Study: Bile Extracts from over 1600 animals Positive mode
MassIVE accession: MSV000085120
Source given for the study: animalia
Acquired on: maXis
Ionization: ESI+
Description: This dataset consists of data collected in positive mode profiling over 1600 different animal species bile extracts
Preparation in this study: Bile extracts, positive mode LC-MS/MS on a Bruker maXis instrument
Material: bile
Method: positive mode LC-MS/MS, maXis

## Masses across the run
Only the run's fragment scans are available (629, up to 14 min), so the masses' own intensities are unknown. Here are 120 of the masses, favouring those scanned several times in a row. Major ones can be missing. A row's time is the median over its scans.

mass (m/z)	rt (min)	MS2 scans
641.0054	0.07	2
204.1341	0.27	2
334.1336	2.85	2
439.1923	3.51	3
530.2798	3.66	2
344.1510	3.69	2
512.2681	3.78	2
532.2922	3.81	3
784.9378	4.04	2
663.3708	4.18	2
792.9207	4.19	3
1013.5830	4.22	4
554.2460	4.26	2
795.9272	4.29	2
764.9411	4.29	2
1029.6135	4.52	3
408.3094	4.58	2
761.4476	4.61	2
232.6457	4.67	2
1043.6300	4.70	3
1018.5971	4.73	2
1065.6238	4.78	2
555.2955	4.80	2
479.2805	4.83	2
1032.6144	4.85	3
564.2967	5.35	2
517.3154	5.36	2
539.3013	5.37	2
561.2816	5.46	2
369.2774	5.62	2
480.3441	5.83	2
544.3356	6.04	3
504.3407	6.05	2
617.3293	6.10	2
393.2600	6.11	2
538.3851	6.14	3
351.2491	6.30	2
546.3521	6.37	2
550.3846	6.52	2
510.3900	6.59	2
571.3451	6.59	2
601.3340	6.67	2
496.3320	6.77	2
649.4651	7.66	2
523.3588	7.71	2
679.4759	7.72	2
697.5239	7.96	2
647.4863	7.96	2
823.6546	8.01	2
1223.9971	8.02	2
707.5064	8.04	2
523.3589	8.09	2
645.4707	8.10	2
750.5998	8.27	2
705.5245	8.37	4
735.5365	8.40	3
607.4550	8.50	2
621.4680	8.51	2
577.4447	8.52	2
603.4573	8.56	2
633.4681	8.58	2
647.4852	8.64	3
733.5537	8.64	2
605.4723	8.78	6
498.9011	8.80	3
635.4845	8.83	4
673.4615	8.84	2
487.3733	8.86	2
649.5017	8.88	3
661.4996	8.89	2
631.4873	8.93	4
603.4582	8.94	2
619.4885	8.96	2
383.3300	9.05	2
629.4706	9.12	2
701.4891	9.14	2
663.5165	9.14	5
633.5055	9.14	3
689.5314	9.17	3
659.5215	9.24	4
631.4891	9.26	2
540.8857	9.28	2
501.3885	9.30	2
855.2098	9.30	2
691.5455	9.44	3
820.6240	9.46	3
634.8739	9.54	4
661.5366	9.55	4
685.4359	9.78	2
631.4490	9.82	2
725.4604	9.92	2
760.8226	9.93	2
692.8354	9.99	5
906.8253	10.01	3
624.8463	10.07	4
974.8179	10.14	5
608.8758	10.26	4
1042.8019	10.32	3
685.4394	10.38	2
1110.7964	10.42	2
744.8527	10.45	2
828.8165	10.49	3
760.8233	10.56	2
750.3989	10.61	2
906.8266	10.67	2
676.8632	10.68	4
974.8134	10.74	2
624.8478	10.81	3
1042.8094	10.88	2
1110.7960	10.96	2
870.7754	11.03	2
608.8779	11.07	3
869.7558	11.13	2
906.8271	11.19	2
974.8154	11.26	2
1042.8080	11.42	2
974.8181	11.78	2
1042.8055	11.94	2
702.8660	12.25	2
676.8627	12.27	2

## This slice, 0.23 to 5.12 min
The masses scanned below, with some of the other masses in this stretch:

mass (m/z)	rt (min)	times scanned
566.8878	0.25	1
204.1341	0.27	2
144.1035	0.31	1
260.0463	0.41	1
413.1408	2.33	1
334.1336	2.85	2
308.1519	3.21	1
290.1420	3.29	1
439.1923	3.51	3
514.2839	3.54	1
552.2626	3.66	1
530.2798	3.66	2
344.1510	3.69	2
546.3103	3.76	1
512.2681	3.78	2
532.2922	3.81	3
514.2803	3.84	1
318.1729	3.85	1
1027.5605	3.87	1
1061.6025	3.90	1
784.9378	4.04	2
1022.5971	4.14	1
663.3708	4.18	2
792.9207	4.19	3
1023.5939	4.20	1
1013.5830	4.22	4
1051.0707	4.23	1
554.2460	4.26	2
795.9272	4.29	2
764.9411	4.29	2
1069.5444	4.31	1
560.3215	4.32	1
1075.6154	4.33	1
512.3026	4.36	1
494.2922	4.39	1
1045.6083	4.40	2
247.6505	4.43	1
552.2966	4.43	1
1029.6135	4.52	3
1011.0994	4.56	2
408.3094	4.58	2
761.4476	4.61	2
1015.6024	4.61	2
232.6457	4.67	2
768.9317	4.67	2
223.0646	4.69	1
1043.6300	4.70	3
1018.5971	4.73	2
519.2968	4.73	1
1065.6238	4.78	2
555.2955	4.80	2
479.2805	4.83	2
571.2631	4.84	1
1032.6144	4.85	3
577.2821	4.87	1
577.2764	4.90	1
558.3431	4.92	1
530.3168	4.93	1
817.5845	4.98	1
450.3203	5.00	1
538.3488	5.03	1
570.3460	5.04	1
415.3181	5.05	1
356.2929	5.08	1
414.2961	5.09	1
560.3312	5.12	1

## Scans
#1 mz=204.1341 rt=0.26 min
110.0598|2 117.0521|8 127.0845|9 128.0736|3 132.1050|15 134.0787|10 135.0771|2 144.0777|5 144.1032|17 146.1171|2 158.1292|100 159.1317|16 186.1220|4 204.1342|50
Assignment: C8H18N3O3+; most likely C8H17N3O3 as [M+H]+. No structure assigned. A better scan would help confirm this. (p = 0.77).
Candidates for C8H17N3O3 [M+H]+, with the chance of each: CN=C(NC)NCCCC(O)C(=O)O (in silico): 0.13 | not listed: 0.87
Fragment ions: 144.0777 = C5H10N3O2+ loss of C3H8O | 144.1032 = C7H14NO2+ loss of CH4N2O | 158.1292 = C7H16N3O+ loss of CH2O2 | 204.1342 = C8H18N3O3+ (precursor)

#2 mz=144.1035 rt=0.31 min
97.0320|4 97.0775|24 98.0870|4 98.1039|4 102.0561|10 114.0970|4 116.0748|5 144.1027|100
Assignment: Losses from the precursor: C3H6 to 102.0561. Fragments with one fitting formula: 102.0561 C4H8NO2+. No confident formula. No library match.

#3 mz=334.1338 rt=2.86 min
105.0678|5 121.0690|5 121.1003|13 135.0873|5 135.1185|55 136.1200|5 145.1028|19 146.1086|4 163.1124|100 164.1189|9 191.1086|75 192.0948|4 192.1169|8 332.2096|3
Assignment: Formula candidates: C13H25N3O3PS+ 0.08. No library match.

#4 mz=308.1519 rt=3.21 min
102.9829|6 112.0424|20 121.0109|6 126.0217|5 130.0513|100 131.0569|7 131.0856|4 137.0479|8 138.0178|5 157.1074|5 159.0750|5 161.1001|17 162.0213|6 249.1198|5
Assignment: Best ion formula, uncertain: C13H26NO5S+. A better scan would help confirm this.

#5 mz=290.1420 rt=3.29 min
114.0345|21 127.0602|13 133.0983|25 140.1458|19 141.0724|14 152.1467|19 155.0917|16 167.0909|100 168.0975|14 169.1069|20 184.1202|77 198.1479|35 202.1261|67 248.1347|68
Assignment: No confident formula. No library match.

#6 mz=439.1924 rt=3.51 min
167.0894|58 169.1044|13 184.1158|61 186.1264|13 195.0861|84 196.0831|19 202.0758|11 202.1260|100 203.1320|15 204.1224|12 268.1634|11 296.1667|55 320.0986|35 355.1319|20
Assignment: No confident formula. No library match.

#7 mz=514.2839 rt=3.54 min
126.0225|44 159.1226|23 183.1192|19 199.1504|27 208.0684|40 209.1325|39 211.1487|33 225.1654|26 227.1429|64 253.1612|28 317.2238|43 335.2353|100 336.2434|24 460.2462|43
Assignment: Composition C26H44NO7S+; not identified further.

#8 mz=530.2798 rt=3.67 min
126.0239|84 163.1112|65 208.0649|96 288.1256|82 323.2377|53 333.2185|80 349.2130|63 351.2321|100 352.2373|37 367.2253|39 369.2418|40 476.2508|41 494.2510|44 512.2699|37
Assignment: C26H44NO8S+; most likely C26H43NO8S as [M+H]+. No structure assigned. (p = 0.82).
Candidates for C26H43NO8S [M+H]+, with the chance of each: CC(C=CC(=O)NCCS(=O)(=O)O)C1CCC2C3C(O)C(O)C4CC(O)CCC4(C)C3CC(O)C12C: 0.16 | not listed: 0.84
Fragment ions: 208.0649 = C7H14NO4S+ | 288.1256 = C16H18NO4+ | 323.2377 = C23H31O+ | 351.2321 = C24H31O2+ | 369.2418 = C24H33O3+ | 476.2508 = C26H38NO5S+ loss of 3 H2O | 512.2699 = C26H42NO7S+ loss of H2O

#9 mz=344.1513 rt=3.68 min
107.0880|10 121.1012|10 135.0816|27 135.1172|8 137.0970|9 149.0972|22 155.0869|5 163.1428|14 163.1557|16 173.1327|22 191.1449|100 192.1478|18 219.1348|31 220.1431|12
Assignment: Best ion formula, uncertain: C16H26NO5S+. A better scan would help confirm this.

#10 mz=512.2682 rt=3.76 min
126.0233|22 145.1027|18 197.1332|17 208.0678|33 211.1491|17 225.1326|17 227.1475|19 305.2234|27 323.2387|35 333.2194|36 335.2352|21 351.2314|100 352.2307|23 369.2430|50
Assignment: C26H42NO7S+; most likely C26H41NO7S as [M+H]+. No structure assigned. (p = 0.77). Likely class: Steroids and steroid derivatives.
Fragment ions: 126.0233 = C2H8NO3S+ | 197.1332 = C15H17+ | 211.1491 = C16H19+ | 225.1326 = C13H21OS+ | 227.1475 = C13H23OS+ | 323.2387 = C23H31O+ | 351.2314 = C24H31O2+ | 352.2307 = C20H34NO2S+ | 369.2430 = C24H33O3+

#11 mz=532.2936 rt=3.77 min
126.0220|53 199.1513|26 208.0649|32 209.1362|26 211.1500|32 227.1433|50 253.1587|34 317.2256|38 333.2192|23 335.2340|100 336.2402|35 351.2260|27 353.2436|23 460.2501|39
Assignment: C26H46NO8S+; most likely C26H45NO8S as [M+H]+. No structure assigned. (p = 0.94). Likely class: Steroids and steroid derivatives.
Candidates for C26H45NO8S [M+H]+, with the chance of each: CC(CCC(=O)NCCS(=O)(=O)O)C1CCC2(O)C3C(O)CC4CC(O)CC(O)C4(C)C3CCC12C: 0.04 | CC(CCC(=O)NCCS(=O)(=O)O)C1CCC2C3C(O)C(O)C4CC(O)CCC4(C)C3CC(O)C12C (in silico): 0.03 | CC(CCC(=O)NCCS(=O)(=O)O)C1CCC2C3C(O)CC4CC(O)CC(O)C4(C)C3CC(O)C12C (in silico): 0.03 | not listed: 0.90
Fragment ions: 126.0220 = C2H8NO3S+ | 199.1513 = C12H23S+ | 208.0649 = C7H14NO4S+ | 209.1362 = C13H21S+ | 211.1500 = C16H19+ | 227.1433 = C16H19O+ | 253.1587 = C18H21O+ | 460.2501 = C23H40O7S+•

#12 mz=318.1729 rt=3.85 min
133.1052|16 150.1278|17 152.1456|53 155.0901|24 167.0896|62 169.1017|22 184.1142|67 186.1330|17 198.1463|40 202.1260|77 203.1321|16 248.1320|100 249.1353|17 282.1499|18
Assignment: C15H28NO4S+; most likely C15H27NO4S as [M+H]+. No structure assigned. (p = 0.82).
Fragment ions: 133.1052 = C7H17S+ | 150.1278 = C10H16N+ | 155.0901 = C9H15S+ | 167.0896 = C10H15S+ | 169.1017 = C13H13+ | 202.1260 = C10H20NOS+ | 248.1320 = C11H22NO3S+ loss of C4H6O

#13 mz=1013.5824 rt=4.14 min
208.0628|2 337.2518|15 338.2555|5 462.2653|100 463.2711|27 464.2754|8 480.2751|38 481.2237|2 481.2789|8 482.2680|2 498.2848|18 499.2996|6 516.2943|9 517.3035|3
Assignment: Best ion formula, uncertain: C52H89N2O13S2+. Another ion of the same compound would help confirm this. (p = 0.63).
Fragment ions: 462.2653 = C29H36NO4+

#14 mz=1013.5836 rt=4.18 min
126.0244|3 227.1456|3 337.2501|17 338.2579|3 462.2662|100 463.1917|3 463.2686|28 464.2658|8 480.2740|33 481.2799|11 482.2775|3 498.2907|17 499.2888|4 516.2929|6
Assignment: Best ion formula, uncertain: C52H89N2O13S2+. Another ion of the same compound would help confirm this. (p = 0.57).
Fragment ions: 337.2501 = C19H33N2O3+

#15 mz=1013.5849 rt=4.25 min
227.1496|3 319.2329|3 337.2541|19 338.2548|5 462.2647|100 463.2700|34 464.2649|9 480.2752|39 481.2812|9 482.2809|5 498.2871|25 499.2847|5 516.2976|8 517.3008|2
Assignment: Best ion formula, uncertain: C52H89N2O13S2+. Another ion of the same compound would help confirm this. (p = 0.61).
Fragment ions: 462.2647 = C29H36NO4+

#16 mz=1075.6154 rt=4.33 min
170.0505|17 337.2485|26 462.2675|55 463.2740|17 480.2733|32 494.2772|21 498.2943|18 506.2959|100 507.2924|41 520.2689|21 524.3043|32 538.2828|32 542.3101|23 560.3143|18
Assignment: Best ion formula, uncertain: C56H92NaO18+. Another ion of the same compound would help confirm this.

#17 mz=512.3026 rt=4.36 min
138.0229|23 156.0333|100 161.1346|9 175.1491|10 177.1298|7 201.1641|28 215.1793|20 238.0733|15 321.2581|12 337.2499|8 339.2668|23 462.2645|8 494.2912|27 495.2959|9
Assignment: Composition C27H46NO6S+; not identified further. (p = 0.99).
Fragment ions: 138.0229 = C3H8NO3S+ | 156.0333 = C3H10NO4S+ | 175.1491 = C13H19+ | 201.1641 = C15H21+ | 215.1793 = C16H23+ | 321.2581 = C24H33+

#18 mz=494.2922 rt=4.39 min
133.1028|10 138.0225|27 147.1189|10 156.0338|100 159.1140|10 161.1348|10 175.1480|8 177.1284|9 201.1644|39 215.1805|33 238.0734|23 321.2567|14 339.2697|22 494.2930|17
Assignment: C27H44NO5S+; most likely C27H47NO7S as [M+H-2H2O]+. No structure assigned. (p = 0.97).
Candidates for C27H47NO7S [M+H-2H2O]+, with the chance of each: CC(CCC(=O)NC(CO)CS(=O)(=O)O)C1CCC2C3C(O)CC4CC(O)CCC4(C)C3CCC12C (in silico): 0.11 | CC(CCC(=O)NCC(O)CS(=O)(=O)O)C1CCC2C3C(O)CC4CC(O)CCC4(C)C3CCC12C (in silico): 0.08 | CC(CCC(=O)NC(CO)CS(=O)(=O)O)C1CCC2C3CCC4CC(O)CCC4(C)C3CC(O)C12C: 0.04 | not listed: 0.77
Fragment ions: 138.0225 = C3H8NO3S+ | 156.0338 = C3H10NO4S+ | 175.1480 = C13H19+ | 177.1284 = C12H17O+ | 201.1644 = C15H21+ | 215.1805 = C16H23+ | 339.2697 = C24H35O+ | 494.2930 = C27H44NO5S+ (precursor)

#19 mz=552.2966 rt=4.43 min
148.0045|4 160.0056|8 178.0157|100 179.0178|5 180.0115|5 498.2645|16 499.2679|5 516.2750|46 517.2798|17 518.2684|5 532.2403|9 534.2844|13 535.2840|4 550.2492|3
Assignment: C27H47NNaO7S+; most likely C27H47NO7S as [M+Na]+. No structure assigned. (p = 0.96).
Candidates for C27H47NO7S [M+Na]+, with the chance of each: CC(CCC(=O)NC(CO)CS(=O)(=O)O)C1CCC2C3CCC4CC(O)CCC4(C)C3CC(O)C12C: 0.30 | CC(CCC(=O)NC(CO)CS(=O)(=O)O)C1CCC2C3C(O)CC4CC(O)CCC4(C)C3CCC12C (in silico): 0.11 | not listed: 0.59
Fragment ions: 178.0157 = C3H9NNaO4S+

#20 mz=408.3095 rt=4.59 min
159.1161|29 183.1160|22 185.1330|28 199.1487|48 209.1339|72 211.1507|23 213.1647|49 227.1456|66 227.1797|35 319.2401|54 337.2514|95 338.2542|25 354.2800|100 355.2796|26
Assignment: Best ion formula, uncertain: C24H42NO4+. A better scan would help confirm this.

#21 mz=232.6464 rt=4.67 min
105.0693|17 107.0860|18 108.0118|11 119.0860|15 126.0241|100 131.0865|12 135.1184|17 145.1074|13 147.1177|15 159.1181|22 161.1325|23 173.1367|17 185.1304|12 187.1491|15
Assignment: No confident formula. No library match.

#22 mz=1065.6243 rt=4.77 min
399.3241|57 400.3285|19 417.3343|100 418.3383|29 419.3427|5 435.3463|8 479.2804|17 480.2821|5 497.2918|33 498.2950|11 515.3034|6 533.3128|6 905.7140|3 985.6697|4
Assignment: Composition C54H97O16S2+; not identified further. Another ion of the same compound would help confirm this.

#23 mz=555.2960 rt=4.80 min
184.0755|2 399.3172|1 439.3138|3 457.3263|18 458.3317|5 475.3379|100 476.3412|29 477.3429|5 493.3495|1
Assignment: Composition C27H48NaO8S+; not identified further. A better scan would help confirm this.

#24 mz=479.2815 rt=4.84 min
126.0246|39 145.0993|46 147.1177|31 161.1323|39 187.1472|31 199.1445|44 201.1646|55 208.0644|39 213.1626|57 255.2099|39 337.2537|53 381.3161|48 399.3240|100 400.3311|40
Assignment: Best ion formula, uncertain: C27H43O5S+. A better scan would help confirm this.

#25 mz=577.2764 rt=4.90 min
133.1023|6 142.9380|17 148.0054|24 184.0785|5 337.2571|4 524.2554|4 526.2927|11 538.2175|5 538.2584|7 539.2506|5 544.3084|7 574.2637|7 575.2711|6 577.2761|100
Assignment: Fragments with one fitting formula: 133.1023 C10H13+. No confident formula. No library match.

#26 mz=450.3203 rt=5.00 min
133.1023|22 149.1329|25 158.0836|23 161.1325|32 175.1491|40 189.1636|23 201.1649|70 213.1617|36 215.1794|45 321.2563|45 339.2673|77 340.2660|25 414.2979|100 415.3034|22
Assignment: Composition C26H44NO5+; not identified further.

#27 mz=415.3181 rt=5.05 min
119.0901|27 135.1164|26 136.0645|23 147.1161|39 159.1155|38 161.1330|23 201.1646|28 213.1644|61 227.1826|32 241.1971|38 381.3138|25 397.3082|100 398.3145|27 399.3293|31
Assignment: Best ion formula, uncertain: C27H43O3+.

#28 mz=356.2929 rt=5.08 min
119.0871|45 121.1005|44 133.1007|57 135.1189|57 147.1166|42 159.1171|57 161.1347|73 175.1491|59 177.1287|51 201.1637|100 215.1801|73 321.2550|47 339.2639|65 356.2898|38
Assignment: Composition C24H38NO+; not identified further. Possibly formed in the source.

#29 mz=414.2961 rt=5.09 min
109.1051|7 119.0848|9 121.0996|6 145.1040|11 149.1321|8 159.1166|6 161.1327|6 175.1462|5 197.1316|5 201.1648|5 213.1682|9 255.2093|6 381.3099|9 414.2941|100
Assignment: Fragments with one fitting formula: 161.1327 C12H17+, 159.1166 C12H15+, 149.1321 C11H17+. No confident formula. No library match.

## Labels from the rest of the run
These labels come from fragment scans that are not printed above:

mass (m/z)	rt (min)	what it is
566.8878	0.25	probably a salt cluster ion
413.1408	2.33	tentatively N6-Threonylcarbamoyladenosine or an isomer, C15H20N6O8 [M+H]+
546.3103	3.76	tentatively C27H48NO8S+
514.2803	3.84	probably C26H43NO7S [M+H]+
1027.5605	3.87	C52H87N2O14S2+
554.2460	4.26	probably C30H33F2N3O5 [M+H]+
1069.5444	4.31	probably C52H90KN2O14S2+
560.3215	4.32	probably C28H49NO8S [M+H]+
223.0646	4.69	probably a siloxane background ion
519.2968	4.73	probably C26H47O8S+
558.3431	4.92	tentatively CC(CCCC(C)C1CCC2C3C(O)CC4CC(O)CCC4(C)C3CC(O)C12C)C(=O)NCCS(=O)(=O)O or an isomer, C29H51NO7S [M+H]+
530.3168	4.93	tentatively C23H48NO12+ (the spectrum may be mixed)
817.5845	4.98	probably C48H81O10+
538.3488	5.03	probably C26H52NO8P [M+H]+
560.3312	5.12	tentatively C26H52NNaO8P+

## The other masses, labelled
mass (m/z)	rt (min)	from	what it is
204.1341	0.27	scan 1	probably C8H17N3O3 [M+H]+
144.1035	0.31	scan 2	unknown
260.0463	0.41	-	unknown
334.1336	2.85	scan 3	unknown
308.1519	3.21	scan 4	tentatively C13H26NO5S+
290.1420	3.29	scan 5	unknown
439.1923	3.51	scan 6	unknown
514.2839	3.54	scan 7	probably C26H44NO7S+
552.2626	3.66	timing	probably [M+Na]+ of the molecule that gives 530.2798 (C26H43NO8S)
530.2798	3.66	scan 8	probably C26H43NO8S [M+H]+
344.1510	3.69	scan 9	tentatively C16H26NO5S+
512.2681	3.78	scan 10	probably C26H41NO7S [M+H]+
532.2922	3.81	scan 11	probably C26H45NO8S [M+H]+
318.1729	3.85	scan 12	probably C15H27NO4S [M+H]+
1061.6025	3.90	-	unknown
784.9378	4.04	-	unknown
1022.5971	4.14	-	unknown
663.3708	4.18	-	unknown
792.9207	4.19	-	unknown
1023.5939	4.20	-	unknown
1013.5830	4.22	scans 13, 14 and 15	tentatively C52H89N2O13S2+
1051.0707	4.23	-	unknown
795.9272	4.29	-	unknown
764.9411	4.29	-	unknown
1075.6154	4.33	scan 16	tentatively C56H92NaO18+
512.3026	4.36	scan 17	C27H46NO6S+
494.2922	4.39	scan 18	probably C27H47NO7S [M+H-2H2O]+
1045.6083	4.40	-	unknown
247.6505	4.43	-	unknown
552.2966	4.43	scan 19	probably C27H47NO7S [M+Na]+
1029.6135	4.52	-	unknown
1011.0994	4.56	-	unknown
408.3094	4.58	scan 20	tentatively C24H42NO4+
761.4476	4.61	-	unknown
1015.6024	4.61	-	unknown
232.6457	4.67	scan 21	unknown
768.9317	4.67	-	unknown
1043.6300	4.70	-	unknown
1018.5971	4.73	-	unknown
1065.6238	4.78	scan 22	probably C54H97O16S2+
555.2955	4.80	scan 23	probably C27H48NaO8S+
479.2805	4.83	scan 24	tentatively C27H43O5S+
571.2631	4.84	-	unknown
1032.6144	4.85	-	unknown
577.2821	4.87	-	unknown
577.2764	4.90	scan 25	unknown
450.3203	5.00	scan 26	probably C26H44NO5+
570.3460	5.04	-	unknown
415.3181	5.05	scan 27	tentatively C27H43O3+
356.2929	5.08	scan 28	probably C24H38NO+
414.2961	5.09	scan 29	unknown

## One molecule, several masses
- At 3.66 min, 2 masses probably come from one molecule, C26H43NO8S: 530.2798 [M+H]+ and 552.2626 [M+Na]+.